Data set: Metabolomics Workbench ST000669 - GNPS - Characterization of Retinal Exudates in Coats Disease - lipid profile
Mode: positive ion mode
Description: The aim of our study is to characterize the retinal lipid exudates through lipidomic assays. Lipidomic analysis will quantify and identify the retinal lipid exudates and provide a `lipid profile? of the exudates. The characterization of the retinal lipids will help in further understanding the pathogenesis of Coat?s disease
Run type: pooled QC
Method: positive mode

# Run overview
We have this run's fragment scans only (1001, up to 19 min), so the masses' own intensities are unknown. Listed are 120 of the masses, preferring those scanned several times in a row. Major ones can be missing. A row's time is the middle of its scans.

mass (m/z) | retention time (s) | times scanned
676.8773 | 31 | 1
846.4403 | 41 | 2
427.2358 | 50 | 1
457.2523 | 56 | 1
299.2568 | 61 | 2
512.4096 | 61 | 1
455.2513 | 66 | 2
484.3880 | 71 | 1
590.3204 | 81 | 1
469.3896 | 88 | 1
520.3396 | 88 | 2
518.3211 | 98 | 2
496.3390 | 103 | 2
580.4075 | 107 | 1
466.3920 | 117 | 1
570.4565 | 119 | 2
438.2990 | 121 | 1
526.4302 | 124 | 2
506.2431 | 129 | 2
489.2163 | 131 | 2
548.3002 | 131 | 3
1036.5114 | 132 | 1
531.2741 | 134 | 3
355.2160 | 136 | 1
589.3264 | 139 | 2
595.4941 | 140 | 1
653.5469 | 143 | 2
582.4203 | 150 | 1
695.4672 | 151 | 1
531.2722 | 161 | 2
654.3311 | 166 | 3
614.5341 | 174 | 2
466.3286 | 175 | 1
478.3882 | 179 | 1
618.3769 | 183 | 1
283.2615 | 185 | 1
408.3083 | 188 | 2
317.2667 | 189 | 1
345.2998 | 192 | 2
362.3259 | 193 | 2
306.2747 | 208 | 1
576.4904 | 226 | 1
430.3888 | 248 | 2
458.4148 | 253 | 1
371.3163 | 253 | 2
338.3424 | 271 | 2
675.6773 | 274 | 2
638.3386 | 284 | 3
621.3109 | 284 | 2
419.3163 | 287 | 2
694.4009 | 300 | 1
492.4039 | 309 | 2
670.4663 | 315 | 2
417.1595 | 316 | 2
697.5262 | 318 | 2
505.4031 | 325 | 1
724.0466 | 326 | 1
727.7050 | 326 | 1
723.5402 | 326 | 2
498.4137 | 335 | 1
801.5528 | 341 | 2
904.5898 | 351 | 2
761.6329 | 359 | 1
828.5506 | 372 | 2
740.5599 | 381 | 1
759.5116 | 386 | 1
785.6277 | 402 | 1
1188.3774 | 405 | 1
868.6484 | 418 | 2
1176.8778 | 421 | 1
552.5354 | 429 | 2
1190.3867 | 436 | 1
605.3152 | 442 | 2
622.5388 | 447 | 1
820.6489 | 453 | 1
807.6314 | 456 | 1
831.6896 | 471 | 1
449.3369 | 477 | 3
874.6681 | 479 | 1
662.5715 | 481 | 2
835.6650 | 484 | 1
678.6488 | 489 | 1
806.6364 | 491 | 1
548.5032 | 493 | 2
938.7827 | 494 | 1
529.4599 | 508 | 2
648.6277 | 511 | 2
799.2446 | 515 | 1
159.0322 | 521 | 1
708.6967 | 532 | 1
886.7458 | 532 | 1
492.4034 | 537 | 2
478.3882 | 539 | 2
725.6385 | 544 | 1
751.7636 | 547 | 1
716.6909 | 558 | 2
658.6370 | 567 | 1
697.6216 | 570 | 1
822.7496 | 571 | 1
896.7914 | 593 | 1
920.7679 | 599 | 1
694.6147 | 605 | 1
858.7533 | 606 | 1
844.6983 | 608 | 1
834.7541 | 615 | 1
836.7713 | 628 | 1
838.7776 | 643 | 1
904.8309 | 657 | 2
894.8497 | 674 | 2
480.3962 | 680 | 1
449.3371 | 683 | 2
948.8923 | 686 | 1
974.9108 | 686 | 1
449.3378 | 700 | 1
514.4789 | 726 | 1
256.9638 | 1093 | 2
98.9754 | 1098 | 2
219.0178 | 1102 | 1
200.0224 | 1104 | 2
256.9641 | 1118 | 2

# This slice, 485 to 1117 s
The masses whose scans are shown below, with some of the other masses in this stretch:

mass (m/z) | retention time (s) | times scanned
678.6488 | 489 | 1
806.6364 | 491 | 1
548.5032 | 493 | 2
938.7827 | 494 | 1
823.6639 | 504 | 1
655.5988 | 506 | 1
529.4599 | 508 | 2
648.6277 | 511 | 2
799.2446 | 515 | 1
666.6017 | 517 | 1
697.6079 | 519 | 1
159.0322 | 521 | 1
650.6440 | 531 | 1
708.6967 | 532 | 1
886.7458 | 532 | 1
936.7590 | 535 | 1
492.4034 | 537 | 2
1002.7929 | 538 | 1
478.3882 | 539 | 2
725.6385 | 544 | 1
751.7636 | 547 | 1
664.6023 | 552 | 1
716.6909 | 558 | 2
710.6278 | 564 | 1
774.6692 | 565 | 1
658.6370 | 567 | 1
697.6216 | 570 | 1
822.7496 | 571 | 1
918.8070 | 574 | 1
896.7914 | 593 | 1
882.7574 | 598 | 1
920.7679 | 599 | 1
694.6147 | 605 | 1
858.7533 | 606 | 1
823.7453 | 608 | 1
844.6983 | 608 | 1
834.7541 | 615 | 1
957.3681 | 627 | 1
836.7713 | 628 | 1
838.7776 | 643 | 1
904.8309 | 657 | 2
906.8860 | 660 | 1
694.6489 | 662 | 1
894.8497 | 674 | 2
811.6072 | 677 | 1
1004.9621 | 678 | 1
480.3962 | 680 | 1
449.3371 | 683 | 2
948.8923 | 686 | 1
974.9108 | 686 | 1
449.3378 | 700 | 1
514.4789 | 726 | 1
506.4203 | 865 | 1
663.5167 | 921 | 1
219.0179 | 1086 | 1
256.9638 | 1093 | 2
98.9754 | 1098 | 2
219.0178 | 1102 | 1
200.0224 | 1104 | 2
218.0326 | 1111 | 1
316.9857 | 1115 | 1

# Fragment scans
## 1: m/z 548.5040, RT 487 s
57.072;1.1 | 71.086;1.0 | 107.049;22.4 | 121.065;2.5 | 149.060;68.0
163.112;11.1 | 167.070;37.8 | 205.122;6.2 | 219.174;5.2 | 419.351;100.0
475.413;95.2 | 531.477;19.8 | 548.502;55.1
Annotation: Ion formula C35H66NO3+; adduct and structure open. Class: Fatty Acyls.
Peaks:
  548.502 C35H66NO3+ precursor
  531.477 C35H63O3+ loss of NH3
  475.413 C31H55O3+ loss of C4H11N
  419.351 C27H47O3+ loss of C8H19N
  219.174 C15H23O+
  205.122 C13H17O2+
  167.070 C9H11O3+
  163.112 C11H15O+
  149.060 C9H9O2+
  107.049 C7H7O+

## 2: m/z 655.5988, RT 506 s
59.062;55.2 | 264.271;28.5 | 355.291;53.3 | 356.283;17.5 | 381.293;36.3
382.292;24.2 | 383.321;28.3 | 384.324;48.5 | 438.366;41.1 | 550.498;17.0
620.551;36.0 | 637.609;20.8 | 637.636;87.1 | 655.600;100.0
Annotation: Ion formula C39H79N2O5+; adduct and structure open. This ion alone may not settle the call.

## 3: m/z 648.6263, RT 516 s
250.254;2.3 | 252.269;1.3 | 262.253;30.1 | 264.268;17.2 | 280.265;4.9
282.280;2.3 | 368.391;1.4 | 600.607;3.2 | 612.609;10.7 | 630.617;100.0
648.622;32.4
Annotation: Ion formula C42H82NO3+; adduct and structure open. Class: Sphingolipids.
Peaks:
  648.622 C42H82NO3+ precursor
  630.617 C42H80NO2+ loss of H2O
  612.609 C42H78NO+ loss of 2 H2O
  280.265 C18H34NO+
  264.268 C18H34N+
  262.253 C18H32N+

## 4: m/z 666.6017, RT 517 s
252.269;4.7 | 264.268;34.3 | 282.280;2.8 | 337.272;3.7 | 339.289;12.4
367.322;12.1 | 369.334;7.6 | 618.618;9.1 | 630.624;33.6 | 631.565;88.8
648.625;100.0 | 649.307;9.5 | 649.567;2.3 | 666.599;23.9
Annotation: Ion formula C41H80NO5+; adduct and structure open.
Peaks:
  666.599 C41H80NO5+ precursor
  631.565 C41H75O4+ loss of H2O + NH3
  369.334 C23H45O3+
  367.322 C23H43O3+
  339.289 C21H39O3+
  264.268 C18H34N+
  252.269 C17H34N+

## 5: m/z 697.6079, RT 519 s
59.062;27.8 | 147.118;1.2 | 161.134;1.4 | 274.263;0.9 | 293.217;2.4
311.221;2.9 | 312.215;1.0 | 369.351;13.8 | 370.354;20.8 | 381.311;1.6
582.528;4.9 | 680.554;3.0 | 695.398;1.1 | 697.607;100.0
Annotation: Ion formula C41H81N2O6+; adduct and structure open. This ion alone may not settle the call.
Peaks:
  697.607 C41H81N2O6+ precursor
  381.311 C22H41N2O3+
  369.351 C27H45+
  311.221 C18H31O4+

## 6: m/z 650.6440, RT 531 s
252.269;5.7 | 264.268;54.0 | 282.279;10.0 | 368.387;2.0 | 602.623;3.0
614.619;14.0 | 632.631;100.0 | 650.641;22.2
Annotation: ceramide; Cer 18:1;O2/24:0; C42H83NO3; [M+H]+. Double-bond positions are not determined.
Peaks:
  650.641 C42H84NO3+ precursor
  632.631 C42H82NO2+ loss of H2O
  614.619 C42H80NO+ loss of 2 H2O
  282.279 C18H36NO+
  264.268 C18H34N+
  252.269 C17H34N+

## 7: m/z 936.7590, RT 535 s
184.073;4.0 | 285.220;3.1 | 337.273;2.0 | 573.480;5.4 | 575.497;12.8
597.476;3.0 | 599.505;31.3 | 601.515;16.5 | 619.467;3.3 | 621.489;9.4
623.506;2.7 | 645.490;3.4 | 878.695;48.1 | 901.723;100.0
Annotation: Best ion formula, uncertain: C59H102NO7+.
Peaks:
  901.723 C59H97O6+ loss of H2O + NH3
  878.695 C56H94O7+•
  621.489 C41H65O4+
  601.515 C39H69O4+
  599.505 C39H67O4+

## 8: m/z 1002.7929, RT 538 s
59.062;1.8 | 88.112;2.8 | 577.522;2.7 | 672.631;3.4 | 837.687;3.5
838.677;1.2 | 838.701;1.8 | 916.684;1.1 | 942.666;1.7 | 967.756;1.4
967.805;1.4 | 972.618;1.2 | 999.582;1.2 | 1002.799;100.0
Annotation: Precursor loses H2O + NH3 to 967.756. Fragments with one fitting formula: 88.112 C5H14N+. No confident formula. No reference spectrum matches.

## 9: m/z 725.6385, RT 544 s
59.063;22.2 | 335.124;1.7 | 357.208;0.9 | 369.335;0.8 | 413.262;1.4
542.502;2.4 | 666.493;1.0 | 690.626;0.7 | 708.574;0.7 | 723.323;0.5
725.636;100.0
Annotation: Ion formula C43H85N2O6+; adduct and structure open. This ion alone may not settle the call.

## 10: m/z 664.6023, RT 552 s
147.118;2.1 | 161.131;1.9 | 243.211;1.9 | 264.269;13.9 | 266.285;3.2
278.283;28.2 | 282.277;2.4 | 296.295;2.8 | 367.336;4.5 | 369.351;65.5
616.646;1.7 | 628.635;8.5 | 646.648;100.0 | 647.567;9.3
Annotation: Ion formula C45H78NO2+; adduct and structure open. Class: Steroids and steroid derivatives.
Peaks:
  369.351 C27H45+
  367.336 C27H43+
  278.283 C19H36N+
  264.269 C18H34N+

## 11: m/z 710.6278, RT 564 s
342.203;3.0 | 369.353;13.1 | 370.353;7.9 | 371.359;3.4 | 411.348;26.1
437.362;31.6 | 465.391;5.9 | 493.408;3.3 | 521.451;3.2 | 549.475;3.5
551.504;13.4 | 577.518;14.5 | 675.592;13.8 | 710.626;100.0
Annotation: triacylglycerol; TG 40:1; C43H80O6; [M+NH4]+.
Peaks:
  710.626 C43H84NO6+ precursor
  675.592 C43H79O5+ loss of H2O + NH3
  577.518 C37H69O4+ loss of C6H15NO2
  551.504 C35H67O4+ loss of C8H17NO2
  549.475 C34H63NO4+•
  465.391 C29H53O4+
  437.362 C27H49O4+
  411.348 C25H47O4+
  369.353 C27H45+

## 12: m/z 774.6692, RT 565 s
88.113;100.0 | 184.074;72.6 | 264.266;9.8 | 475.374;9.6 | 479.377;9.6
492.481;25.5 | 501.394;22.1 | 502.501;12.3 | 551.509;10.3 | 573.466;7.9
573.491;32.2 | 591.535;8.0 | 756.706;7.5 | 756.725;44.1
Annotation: Fragments with one fitting formula: 88.113 C5H14N+. No confident formula. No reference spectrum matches.

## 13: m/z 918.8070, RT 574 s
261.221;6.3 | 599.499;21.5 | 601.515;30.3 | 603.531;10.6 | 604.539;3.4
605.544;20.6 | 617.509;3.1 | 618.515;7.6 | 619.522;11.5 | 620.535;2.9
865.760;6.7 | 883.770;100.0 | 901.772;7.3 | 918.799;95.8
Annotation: Precursor loses H2O + NH3 to 883.770. No confident formula. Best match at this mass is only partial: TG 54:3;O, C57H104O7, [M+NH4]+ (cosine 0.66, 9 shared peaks). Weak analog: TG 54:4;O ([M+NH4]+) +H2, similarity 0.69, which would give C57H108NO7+.

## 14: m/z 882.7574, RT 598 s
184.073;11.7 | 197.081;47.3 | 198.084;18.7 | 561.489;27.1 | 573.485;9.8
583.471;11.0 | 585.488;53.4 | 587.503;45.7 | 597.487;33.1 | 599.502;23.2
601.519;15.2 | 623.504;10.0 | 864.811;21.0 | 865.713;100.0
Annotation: Ion formula C56H100NO6+; adduct and structure open. Class: Glycerolipids.
Peaks:
  623.504 C41H67O4+
  601.519 C39H69O4+
  599.502 C39H67O4+
  597.487 C39H65O4+
  587.503 C38H67O4+
  585.488 C38H65O4+
  583.471 C38H63O4+
  573.485 C37H65O4+
  561.489 C36H65O4+
  197.081 C10H13O4+

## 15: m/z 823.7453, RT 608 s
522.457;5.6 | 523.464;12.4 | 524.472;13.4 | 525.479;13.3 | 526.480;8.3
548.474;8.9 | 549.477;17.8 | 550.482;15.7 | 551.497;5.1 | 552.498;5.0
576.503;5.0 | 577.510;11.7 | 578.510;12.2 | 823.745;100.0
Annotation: Best ion formula, uncertain: C50H99N2O6+.
Peaks:
  823.745 C50H99N2O6+ precursor
  577.510 C36H67NO4+•
  552.498 C34H66NO4+
  550.482 C34H64NO4+
  549.477 C34H63NO4+•
  526.480 C32H64NO4+

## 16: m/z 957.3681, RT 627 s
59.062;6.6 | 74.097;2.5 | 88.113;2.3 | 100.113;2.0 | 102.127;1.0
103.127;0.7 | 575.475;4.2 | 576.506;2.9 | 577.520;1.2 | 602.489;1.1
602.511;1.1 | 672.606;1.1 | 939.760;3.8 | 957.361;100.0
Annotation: Fragments with one fitting formula: 102.127 C6H16N+, 74.097 C4H12N+. No confident formula. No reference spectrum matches.

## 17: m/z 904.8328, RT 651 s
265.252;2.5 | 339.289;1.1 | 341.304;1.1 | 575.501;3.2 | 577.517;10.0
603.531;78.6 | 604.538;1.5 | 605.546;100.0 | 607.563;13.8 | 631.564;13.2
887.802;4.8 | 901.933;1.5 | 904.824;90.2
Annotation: Lipid: TG 54:2 (C57H106O6, [M+NH4]+).
Peaks:
  904.824 C57H110NO6+ precursor
  887.802 C57H107O6+ loss of NH3
  631.564 C41H75O4+
  607.563 C39H75O4+
  603.531 C39H71O4+
  577.517 C37H69O4+

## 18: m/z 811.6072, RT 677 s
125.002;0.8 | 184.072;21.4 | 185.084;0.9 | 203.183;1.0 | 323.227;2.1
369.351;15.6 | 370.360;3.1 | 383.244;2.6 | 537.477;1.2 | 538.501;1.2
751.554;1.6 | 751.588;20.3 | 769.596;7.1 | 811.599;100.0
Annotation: Precursor loses C2H2O to 769.596, C2H4O2 to 751.588. No confident formula. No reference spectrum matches.

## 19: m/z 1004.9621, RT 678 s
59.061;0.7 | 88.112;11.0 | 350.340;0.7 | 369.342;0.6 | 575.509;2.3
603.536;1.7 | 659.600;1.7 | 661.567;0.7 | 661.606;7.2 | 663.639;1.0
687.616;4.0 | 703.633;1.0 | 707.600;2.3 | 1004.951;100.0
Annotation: Fragments with one fitting formula: 88.112 C5H14N+, 59.061 C2H7N2+. No confident formula. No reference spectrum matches.

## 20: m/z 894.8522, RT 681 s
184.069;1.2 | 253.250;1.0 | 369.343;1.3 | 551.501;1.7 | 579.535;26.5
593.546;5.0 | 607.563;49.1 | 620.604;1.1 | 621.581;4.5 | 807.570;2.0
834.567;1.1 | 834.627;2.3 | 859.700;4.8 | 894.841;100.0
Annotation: Level 3: TG 53:0 | C56H108O6 | [M+NH4]+.
Peaks:
  894.841 C56H112NO6+ precursor
  621.581 C40H77O4+
  607.563 C39H75O4+
  593.546 C38H73O4+
  579.535 C37H71O4+

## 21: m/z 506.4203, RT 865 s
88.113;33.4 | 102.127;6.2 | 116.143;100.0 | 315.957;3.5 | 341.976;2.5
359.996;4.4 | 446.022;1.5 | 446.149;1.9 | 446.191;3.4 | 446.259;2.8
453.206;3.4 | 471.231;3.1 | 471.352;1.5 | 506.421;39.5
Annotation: Ranked ion formulas (unconfirmed): C31H56NO4+ 0.69. If C31H56NO4+: fragment formulas: 116.143 C7H18N+, 102.127 C6H16N+, 88.113 C5H14N+. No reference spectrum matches.

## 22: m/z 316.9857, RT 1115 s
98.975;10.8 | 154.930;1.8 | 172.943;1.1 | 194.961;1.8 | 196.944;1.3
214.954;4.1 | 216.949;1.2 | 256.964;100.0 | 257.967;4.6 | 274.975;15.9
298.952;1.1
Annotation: Likely inorganic or metal-containing ion.

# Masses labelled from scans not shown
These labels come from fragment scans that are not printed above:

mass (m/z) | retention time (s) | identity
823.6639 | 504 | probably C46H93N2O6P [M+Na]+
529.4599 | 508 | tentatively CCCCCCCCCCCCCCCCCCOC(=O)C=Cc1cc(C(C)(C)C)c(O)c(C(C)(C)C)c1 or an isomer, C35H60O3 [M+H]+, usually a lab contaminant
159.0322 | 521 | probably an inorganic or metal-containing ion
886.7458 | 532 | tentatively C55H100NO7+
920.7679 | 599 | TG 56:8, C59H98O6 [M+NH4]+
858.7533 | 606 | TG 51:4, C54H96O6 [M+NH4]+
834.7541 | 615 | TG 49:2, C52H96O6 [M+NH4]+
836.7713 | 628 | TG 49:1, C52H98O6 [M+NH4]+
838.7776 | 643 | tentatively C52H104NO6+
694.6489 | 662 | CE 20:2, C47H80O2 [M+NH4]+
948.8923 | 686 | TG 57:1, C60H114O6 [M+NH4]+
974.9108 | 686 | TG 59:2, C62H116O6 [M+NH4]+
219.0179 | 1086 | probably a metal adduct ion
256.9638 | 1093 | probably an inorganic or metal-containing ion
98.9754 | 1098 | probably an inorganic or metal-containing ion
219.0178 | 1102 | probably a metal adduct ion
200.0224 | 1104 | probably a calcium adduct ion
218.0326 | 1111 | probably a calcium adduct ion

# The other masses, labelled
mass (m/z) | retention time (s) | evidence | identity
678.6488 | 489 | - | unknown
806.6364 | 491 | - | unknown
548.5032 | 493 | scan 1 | C35H66NO3+
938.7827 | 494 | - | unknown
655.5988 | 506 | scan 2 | probably C39H79N2O5+
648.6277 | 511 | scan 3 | C42H82NO3+
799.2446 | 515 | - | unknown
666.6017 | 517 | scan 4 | C41H80NO5+
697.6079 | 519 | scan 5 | probably C41H81N2O6+
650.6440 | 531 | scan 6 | Cer 18:1;O2/24:0, C42H83NO3 [M+H]+
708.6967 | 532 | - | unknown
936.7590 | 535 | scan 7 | tentatively C59H102NO7+
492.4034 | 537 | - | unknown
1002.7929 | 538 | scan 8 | unknown
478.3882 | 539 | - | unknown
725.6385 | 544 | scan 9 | probably C43H85N2O6+
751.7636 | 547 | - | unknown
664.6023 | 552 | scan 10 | C45H78NO2+
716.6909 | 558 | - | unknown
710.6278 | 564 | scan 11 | TG 40:1, C43H80O6 [M+NH4]+
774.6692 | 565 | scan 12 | unknown
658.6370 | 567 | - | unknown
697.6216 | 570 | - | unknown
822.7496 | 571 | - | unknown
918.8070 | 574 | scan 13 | unknown
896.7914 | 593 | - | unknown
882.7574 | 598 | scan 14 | C56H100NO6+
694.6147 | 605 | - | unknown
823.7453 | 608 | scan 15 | tentatively C50H99N2O6+
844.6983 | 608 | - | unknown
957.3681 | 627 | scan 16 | unknown
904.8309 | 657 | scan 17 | TG 54:2, C57H106O6 [M+NH4]+
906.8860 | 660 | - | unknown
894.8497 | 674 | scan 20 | TG 53:0, C56H108O6 [M+NH4]+
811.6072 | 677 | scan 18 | unknown
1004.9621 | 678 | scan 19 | unknown
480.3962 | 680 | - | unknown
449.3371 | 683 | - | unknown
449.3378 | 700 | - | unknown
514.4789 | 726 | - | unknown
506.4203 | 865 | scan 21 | unknown
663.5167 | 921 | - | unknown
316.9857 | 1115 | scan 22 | probably an inorganic or metal-containing ion